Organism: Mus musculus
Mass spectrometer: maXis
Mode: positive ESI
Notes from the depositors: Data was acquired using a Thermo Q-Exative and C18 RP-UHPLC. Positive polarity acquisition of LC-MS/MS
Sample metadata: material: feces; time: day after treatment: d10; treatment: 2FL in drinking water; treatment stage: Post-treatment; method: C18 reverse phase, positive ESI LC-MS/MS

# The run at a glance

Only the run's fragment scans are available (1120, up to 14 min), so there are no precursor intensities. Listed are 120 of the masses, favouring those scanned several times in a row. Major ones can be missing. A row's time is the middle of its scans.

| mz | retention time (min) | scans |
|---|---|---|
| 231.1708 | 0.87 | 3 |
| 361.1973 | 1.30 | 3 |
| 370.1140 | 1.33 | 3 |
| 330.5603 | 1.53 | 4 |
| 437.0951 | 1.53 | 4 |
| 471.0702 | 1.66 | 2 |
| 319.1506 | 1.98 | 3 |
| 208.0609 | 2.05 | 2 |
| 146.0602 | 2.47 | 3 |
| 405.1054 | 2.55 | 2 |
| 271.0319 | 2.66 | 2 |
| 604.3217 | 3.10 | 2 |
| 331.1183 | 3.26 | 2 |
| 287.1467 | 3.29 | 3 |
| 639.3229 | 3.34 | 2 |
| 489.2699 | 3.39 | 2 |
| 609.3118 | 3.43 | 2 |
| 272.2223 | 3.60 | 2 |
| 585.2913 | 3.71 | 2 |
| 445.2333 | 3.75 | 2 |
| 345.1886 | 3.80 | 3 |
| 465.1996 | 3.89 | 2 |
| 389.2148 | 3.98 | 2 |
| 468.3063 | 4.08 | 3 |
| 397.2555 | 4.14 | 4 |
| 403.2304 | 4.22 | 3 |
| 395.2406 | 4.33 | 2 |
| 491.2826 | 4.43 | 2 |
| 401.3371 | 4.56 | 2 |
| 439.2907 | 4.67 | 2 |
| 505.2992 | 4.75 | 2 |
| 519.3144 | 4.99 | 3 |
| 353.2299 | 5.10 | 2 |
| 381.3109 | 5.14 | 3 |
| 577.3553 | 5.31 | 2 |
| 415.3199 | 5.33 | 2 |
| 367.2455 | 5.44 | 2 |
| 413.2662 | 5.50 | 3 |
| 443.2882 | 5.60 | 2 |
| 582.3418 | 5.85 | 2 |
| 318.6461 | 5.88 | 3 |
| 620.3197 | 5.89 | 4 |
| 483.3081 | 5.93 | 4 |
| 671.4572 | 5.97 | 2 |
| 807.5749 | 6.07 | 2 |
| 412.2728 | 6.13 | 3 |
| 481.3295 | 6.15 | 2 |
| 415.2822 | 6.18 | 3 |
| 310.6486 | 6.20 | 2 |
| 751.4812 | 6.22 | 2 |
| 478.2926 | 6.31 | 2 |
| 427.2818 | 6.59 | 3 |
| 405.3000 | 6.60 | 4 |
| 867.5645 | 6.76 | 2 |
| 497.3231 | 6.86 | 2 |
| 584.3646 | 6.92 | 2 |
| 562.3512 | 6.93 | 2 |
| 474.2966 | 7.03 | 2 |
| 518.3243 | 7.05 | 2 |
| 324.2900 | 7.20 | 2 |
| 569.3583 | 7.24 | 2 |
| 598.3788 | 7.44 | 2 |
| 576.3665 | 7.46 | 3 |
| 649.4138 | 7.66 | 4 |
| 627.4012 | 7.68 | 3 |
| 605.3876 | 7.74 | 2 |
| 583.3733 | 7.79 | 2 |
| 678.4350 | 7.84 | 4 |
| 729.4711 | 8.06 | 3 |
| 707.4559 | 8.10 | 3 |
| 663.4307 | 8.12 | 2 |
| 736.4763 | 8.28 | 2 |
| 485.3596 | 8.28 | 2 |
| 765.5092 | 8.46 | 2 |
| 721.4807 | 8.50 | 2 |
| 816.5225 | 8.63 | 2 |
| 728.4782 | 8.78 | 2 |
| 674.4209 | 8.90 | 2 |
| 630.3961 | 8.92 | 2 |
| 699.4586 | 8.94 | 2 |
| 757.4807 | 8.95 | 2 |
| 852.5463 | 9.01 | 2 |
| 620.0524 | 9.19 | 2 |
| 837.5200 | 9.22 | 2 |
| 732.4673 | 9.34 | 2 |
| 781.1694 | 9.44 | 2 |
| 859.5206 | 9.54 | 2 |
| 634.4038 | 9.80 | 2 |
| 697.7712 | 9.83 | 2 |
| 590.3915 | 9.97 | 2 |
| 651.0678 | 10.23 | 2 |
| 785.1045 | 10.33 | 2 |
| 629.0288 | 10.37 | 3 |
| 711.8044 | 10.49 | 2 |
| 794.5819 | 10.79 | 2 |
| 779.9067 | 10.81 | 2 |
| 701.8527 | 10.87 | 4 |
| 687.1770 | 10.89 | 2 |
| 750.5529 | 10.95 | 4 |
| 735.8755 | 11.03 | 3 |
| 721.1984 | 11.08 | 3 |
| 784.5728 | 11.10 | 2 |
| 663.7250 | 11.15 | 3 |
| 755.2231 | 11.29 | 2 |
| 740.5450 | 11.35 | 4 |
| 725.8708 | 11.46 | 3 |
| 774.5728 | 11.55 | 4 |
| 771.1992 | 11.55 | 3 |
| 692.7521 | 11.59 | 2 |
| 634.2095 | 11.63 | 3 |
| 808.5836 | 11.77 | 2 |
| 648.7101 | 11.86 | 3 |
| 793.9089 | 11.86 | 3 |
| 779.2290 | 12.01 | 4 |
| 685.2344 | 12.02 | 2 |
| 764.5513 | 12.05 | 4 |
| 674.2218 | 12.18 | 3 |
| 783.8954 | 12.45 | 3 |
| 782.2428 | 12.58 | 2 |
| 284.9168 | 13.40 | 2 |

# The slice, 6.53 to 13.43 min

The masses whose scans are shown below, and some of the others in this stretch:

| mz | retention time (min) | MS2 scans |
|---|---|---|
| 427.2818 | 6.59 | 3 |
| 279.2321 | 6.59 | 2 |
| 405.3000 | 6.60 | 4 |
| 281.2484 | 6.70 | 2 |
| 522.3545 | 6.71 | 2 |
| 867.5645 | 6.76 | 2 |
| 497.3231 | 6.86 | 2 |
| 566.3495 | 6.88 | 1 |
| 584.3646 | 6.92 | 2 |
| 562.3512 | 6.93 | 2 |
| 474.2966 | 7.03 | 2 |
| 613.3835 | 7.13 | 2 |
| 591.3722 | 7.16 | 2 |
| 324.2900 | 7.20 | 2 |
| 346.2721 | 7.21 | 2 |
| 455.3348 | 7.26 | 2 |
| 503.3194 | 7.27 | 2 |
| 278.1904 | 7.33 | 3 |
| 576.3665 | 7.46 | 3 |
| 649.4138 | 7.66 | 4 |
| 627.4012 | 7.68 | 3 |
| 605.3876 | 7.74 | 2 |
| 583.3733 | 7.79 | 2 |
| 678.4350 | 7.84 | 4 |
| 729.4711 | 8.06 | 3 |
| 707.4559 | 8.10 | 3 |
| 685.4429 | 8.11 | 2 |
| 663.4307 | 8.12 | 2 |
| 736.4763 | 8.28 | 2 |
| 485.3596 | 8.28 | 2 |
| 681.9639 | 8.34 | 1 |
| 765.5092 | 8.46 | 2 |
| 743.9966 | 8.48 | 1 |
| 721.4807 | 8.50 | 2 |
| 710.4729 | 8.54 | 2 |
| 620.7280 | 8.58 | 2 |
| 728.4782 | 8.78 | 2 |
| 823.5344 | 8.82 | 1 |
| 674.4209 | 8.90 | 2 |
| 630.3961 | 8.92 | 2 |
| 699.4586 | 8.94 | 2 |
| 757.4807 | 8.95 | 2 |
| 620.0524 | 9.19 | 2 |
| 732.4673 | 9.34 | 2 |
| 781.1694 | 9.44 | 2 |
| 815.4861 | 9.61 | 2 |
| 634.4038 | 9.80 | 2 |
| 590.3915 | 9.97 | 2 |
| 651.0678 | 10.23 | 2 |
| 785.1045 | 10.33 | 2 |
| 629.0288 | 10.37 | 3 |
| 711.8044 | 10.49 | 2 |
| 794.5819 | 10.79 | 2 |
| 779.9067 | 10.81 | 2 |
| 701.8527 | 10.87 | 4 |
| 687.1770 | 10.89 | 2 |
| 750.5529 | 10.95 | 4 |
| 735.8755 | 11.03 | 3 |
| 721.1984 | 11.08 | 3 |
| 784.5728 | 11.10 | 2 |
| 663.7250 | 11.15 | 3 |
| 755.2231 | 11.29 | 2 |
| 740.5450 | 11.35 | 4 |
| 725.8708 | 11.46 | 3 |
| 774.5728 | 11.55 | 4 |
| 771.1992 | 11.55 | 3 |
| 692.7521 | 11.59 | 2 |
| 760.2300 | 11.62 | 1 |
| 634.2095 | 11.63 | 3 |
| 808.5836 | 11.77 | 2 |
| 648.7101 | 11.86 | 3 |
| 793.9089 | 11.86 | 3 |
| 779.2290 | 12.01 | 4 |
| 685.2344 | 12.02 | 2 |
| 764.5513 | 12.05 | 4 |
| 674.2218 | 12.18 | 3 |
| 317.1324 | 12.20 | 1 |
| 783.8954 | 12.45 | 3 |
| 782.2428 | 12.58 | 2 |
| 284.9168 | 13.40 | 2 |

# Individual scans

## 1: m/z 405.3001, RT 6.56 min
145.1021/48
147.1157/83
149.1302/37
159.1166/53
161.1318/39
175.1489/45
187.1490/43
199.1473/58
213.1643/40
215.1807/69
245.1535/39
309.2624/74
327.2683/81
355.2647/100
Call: Ion formula C25H41O4+; adduct and structure open. Likely class: Steroids and steroid derivatives.
Ranked candidates for C25H40O4 [M+H]+:
  7b-Hydroxy-3-oxo-5b-cholan-24-oate, COC(=O)CCC(C)C1CCC2C3C(O)CC4CC(=O)CCC4(C)C3CCC12C, p=0.13
  methyl (3alpha)-3-hydroxy-12-oxocholan-24-oate, COC(=O)CCC(C)C1CCC2C3CCC4CC(O)CCC4(C)C3CC(=O)C12C, p=0.13
  none of these, p=0.74
Assigned peaks:
  355.2647 = C24H35O2+
  327.2683 = C23H35O+ (C2H6O3 lost)
  245.1535 = C16H21O2+
  215.1807 = C16H23+
  213.1643 = C16H21+
  199.1473 = C15H19+
  187.1490 = C14H19+
  175.1489 = C13H19+
  161.1318 = C12H17+
  159.1166 = C12H15+
  147.1157 = C11H15+
  145.1021 = C11H13+

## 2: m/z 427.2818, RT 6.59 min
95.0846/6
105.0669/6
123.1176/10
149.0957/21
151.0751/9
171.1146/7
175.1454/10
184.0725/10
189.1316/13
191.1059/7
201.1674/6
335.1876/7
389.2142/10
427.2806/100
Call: By mass alone: 123.1176 C9H15+.

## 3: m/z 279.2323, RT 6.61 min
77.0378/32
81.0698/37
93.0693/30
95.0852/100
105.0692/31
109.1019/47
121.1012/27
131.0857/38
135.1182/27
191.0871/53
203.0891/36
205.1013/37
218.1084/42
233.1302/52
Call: Ion formula C18H31O2+; adduct and structure open. Much of the strong signal is not assigned to this ion.

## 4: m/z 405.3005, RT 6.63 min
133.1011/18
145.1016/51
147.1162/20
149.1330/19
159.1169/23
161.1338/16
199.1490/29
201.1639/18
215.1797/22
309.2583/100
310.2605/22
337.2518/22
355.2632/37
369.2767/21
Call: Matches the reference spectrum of methyl (3alpha)-3-hydroxy-12-oxocholan-24-oate. Formula C25H40O4, ion [M+H]+, structure COC(=O)CCC(C)C1CCC2C3CCC4CC(O)CCC4(C)C3CC(=O)C12C. Belongs to Lipids and lipid-like molecules / Steroids and steroid derivatives.
Assigned peaks:
  369.2767 = C25H37O2+ (2 H2O lost)
  355.2632 = C24H35O2+
  337.2518 = C24H33O+
  309.2583 = C23H33+
  215.1797 = C16H23+
  201.1639 = C15H21+
  199.1490 = C15H19+
  161.1338 = C12H17+
  159.1169 = C12H15+
  149.1330 = C11H17+
  147.1162 = C11H15+
  145.1016 = C11H13+
  133.1011 = C10H13+

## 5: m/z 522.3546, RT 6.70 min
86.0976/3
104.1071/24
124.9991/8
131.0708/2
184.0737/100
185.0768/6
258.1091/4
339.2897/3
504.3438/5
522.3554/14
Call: Level 3: LPC 18:1 | C26H52NO7P | [M+H]+.
Assigned peaks:
  522.3554 = C26H53NO7P+ precursor
  504.3438 = C26H51NO6P+ (H2O lost)
  184.0737 = C5H15NO4P+
  124.9991 = C2H6O4P+
  104.1071 = C5H14NO+

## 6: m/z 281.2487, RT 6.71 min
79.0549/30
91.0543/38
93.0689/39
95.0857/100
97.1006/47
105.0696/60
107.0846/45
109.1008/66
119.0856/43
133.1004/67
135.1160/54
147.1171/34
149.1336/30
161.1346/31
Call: A weak lead: FA 18:2, C18H32O2, [M+H]+.
Assigned peaks:
  149.1336 = C11H17+
  147.1171 = C11H15+
  135.1160 = C10H15+
  133.1004 = C10H13+
  119.0856 = C9H11+
  109.1008 = C8H13+
  107.0846 = C8H11+
  105.0696 = C8H9+
  97.1006 = C7H13+
  95.0857 = C7H11+
  93.0689 = C7H9+
  91.0543 = C7H7+
  79.0549 = C6H7+

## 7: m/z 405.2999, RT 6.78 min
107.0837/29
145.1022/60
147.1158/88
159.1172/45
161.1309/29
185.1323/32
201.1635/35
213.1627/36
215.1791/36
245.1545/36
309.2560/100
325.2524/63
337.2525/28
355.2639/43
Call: Formula C25H40O4, ion [M+H]+. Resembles methyl (3alpha)-3-hydroxy-12-oxocholan-24-oate (COC(=O)CCC(C)C1CCC2C3CCC4CC(O)CCC4(C)C3CC(=O)C12C) but not peak for peak; possibly an isomer. Class: Lipids and lipid-like molecules > Steroids and steroid derivatives.
Assigned peaks:
  355.2639 = C24H35O2+
  337.2525 = C24H33O+
  309.2560 = C23H33+
  245.1545 = C16H21O2+
  215.1791 = C16H23+
  213.1627 = C16H21+
  201.1635 = C15H21+
  185.1323 = C14H17+
  159.1172 = C12H15+
  147.1158 = C11H15+
  145.1022 = C11H13+

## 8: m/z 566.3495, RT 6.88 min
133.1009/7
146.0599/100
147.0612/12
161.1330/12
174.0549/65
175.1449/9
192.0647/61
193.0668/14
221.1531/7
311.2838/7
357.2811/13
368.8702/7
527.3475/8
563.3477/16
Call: Ion C34H48NO6+, likely [M+H]+ of C34H47NO6; structure open.
Ranked candidates for C34H47NO6 [M+H]+:
  CC(CCC(=O)O)C1CCC2C3C(O)CC4CC(OC(=O)CC5C(=O)Nc6ccccc65)CCC4(C)C3CCC12C (in silico), p=0.17
  CC(CCC(=O)O)C1CCC2C3CC(O)C4CC(OC(=O)CC5C(=O)Nc6ccccc65)CCC4(C)C3CCC12C (in silico), p=0.05
  none of these, p=0.78
Assigned peaks:
  357.2811 = C24H37O2+
  221.1531 = C14H21O2+
  192.0647 = C10H10NO3+
  174.0549 = C10H8NO2+
  161.1330 = C12H17+
  146.0599 = C9H8NO+
  133.1009 = C10H13+

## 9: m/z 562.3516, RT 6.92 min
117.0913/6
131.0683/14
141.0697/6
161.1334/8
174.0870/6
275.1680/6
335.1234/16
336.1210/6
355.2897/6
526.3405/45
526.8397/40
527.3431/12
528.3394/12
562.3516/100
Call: By mass alone: 161.1334 C12H17+, 141.0697 C11H9+.

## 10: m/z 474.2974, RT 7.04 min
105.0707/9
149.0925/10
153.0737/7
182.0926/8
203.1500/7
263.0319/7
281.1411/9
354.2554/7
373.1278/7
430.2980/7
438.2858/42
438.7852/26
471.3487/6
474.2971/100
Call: By mass alone: 105.0707 C8H9+.

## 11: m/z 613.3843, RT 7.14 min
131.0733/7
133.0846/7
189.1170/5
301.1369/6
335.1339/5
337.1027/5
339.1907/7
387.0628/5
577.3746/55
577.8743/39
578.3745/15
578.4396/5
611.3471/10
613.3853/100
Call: No annotation.

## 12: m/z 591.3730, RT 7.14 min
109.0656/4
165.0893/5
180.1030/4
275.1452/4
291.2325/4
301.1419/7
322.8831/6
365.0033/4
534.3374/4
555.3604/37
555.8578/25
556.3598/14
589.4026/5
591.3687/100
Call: By mass alone: 109.0656 C7H9O+.

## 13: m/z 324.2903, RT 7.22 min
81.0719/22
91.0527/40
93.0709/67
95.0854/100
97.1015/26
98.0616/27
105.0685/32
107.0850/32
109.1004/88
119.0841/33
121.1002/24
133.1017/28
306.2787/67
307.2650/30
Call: Ion C20H38NO2+, likely [M+H]+ of C20H37NO2; structure open.
Assigned peaks:
  307.2650 = C20H35O2+ (NH3 lost)
  306.2787 = C20H36NO+ (H2O lost)
  133.1017 = C10H13+
  121.1002 = C9H13+
  109.1004 = C8H13+
  107.0850 = C8H11+
  97.1015 = C7H13+
  95.0854 = C7H11+
  93.0709 = C7H9+

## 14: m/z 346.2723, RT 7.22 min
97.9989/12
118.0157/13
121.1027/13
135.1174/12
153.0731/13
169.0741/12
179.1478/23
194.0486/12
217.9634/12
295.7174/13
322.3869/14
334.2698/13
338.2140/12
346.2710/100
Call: Elutes with scan 13, and the two masses fit one molecule, C20H37NO2, as [M+H]+ there and [M+Na]+ here. That would make the ion C20H37NNaO2+.

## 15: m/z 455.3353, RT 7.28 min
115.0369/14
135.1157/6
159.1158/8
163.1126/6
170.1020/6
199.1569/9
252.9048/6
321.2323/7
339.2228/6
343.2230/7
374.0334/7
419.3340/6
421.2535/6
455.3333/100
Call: Best ion formula, uncertain: C24H48NaO6+. A better scan would help confirm this.

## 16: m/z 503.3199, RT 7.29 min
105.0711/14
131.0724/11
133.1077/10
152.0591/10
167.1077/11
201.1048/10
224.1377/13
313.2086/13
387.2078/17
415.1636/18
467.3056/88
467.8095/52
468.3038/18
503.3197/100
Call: By mass alone: 105.0711 C8H9+.

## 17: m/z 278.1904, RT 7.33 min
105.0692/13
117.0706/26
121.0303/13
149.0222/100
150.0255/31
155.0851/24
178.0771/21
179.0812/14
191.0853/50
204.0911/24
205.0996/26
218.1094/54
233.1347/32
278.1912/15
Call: Ion formula C20H24N+; adduct and structure open.

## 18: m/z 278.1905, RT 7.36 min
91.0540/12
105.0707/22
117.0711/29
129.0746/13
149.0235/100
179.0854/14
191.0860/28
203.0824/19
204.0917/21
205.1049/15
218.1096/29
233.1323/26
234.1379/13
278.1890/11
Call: Ion formula C20H24N+; adduct and structure open. Likely class: Dibenzocycloheptenes.
Assigned peaks:
  278.1890 = C20H24N+ precursor
  233.1323 = C18H17+ (C2H7N lost)
  191.0860 = C15H11+ (C5H13N lost)
  179.0854 = C14H11+ (C6H13N lost)
  117.0711 = C9H9+
  105.0707 = C8H9+
  91.0540 = C7H7+

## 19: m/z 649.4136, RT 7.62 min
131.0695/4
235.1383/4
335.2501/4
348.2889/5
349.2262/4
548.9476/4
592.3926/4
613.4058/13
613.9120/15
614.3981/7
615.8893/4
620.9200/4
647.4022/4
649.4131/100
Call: Unknown.

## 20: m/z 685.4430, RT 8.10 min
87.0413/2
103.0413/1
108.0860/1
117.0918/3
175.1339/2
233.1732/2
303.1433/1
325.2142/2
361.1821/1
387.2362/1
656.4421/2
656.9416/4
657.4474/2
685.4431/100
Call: Precursor loses CO to 657.4474. By mass alone: 117.0918 C6H13O2+.

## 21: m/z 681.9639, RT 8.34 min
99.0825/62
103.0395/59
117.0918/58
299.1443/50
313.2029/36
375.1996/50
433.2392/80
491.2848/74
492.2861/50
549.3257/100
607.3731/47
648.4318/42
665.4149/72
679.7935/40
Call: By mass alone: 117.0918 C6H13O2+, 103.0395 C4H7O3+.

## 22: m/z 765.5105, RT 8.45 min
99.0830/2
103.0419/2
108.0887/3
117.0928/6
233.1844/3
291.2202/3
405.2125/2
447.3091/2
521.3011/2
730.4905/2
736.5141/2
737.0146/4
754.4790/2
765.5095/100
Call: Unassigned.

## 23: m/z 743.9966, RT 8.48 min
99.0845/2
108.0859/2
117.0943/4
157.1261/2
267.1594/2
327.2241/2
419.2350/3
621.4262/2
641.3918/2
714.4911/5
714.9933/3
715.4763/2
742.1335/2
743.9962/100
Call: No confident match or formula.

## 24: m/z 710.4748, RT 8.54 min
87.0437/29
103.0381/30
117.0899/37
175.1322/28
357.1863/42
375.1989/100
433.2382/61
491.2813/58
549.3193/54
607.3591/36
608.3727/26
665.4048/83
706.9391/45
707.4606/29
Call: By mass alone: 103.0381 C4H7O3+, 87.0437 C4H7O2+.

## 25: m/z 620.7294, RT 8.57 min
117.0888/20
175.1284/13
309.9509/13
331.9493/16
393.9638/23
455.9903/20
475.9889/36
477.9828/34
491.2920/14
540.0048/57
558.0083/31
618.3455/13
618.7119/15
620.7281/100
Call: Likely inorganic or metal-containing ion. A better scan would help confirm this.

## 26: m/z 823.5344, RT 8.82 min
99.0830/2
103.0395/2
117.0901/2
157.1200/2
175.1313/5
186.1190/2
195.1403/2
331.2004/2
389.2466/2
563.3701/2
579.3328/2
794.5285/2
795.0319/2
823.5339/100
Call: By mass alone: 103.0395 C4H7O3+.

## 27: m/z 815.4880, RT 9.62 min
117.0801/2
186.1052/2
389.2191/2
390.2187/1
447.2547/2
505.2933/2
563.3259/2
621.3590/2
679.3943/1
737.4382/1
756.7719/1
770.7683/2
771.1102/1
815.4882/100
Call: Precursor loses C6H6 to 737.4382.

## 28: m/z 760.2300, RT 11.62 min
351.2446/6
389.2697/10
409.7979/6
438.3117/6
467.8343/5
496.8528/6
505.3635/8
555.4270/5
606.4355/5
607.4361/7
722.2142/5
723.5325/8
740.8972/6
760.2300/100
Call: Best ion formula, uncertain: C32H42NO20+.

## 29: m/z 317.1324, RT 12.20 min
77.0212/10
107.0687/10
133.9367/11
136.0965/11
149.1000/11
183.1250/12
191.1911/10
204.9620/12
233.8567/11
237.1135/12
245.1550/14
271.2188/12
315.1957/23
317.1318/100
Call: By mass alone: 136.0965 C5H14NO3+.

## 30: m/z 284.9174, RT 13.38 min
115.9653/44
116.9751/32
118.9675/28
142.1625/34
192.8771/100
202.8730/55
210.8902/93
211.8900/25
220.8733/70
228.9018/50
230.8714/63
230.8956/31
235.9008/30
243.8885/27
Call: Likely inorganic or metal-containing ion. A better scan would help confirm this.

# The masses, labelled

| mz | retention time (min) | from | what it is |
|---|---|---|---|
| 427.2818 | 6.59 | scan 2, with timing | probably [M+Na]+ of the molecule that gives 405.3000 (C25H40O4) |
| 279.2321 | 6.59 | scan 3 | probably C18H31O2+ (the spectrum may be mixed) |
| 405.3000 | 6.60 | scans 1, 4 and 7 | putatively methyl (3alpha)-3-hydroxy-12-oxocholan-24-oate, C25H40O4 [M+H]+ |
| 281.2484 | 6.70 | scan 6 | tentatively FA 18:2, C18H32O2 [M+H]+ |
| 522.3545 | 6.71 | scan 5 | LPC 18:1, C26H52NO7P [M+H]+ |
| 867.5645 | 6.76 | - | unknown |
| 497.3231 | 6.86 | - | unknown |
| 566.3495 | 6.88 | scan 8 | probably C34H47NO6 [M+H]+ |
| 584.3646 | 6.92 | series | likely a PEG-type polymer or detergent, in a series with steps of C2H4O |
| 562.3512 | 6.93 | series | likely a PEG-type polymer or detergent, in a series with steps of C2H4O |
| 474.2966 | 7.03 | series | likely a PEG-type polymer or detergent, in a series with steps of C2H4O |
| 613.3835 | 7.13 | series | likely a PEG-type polymer or detergent, in a series with steps of C2H4O |
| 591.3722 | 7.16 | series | likely a PEG-type polymer or detergent, in a series with steps of C2H4O |
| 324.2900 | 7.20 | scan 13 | probably C20H37NO2 [M+H]+ |
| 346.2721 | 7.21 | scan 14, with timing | probably [M+Na]+ of the molecule that gives 324.2900 (C20H37NO2) |
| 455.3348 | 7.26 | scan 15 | tentatively C24H48NaO6+ |
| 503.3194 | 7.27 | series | likely a PEG-type polymer or detergent, in a series with steps of C2H4O |
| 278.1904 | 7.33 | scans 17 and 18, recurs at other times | probably C20H24N+ (perhaps background, or a peak's tail) |
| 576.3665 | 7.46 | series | likely a PEG-type polymer or detergent, in a series with steps of C2H4O |
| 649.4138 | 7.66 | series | likely a PEG-type polymer or detergent, in a series with steps of C2H4O |
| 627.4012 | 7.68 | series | likely a PEG-type polymer or detergent, in a series with steps of C2H4O |
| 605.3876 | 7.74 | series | likely a PEG-type polymer or detergent, in a series with steps of C2H4O |
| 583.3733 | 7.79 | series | likely a PEG-type polymer or detergent, in a series with steps of C2H4O |
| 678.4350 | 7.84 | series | likely a PEG-type polymer or detergent, in a series with steps of C2H4O |
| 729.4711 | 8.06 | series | likely a PEG-type polymer or detergent, in a series with steps of C2H4O |
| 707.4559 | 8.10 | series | likely a PEG-type polymer or detergent, in a series with steps of C2H4O |
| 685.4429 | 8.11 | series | likely a PEG-type polymer or detergent, in a series with steps of C2H4O |
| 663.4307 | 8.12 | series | likely a PEG-type polymer or detergent, in a series with steps of C2H4O |
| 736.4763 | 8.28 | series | likely a PEG-type polymer or detergent, in a series with steps of C2H4O |
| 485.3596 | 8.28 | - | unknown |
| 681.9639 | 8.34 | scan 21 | unknown |
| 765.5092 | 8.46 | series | likely a PEG-type polymer or detergent, in a series with steps of C2H4O |
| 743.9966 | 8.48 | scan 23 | unknown |
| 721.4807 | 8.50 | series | likely a PEG-type polymer or detergent, in a series with steps of C2H4O |
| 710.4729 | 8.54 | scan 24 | unknown |
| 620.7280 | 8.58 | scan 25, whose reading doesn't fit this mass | unknown |
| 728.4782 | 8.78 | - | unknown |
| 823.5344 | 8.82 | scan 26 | unknown |
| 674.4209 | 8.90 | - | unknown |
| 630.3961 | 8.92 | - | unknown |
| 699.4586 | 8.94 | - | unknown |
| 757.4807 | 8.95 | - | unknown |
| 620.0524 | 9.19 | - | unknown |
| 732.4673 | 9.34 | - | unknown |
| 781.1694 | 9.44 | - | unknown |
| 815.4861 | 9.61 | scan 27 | unknown |
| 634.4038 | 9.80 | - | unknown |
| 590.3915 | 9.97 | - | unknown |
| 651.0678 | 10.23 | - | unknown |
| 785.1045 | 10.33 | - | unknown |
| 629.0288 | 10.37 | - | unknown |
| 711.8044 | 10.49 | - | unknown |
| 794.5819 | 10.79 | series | likely a PEG-type polymer or detergent, in a series with steps of C2H4O |
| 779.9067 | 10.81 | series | likely a PEG-type polymer or detergent, in a series with steps of C2H4O |
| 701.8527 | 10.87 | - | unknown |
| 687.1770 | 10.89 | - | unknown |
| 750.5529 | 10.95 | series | likely a PEG-type polymer or detergent, in a series with steps of C2H4O |
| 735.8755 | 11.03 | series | likely a PEG-type polymer or detergent, in a series with steps of C2H4O |
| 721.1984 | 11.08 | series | likely a PEG-type polymer or detergent, in a series with steps of C2H4O |
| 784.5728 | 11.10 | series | likely a PEG-type polymer or detergent, in a series with steps of C2H4O |
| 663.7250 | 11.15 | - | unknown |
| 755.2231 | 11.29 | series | likely a PEG-type polymer or detergent, in a series with steps of C2H4O |
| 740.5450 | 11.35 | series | likely a PEG-type polymer or detergent, in a series with steps of C2H4O |
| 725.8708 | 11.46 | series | likely a PEG-type polymer or detergent, in a series with steps of C2H4O |
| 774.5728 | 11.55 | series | likely a PEG-type polymer or detergent, in a series with steps of C2H4O |
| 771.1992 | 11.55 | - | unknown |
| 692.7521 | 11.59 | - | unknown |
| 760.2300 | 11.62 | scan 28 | tentatively C32H42NO20+ |
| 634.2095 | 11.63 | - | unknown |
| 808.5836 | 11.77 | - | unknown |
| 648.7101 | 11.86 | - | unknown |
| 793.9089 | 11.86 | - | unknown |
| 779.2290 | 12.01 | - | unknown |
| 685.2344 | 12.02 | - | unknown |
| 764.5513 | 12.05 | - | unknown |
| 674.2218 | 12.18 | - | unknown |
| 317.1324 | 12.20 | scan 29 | unknown |
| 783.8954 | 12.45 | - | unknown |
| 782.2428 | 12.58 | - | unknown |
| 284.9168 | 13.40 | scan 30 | probably an inorganic or metal-containing ion |

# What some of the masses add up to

- At 6.60 min, 2 masses probably come from one molecule, putatively methyl (3alpha)-3-hydroxy-12-oxocholan-24-oate (C25H40O4): 405.3000 [M+H]+ and 427.2818 [M+Na]+.
- At 7.20 min, 2 masses probably come from one molecule, C20H37NO2: 324.2900 [M+H]+ and 346.2721 [M+Na]+.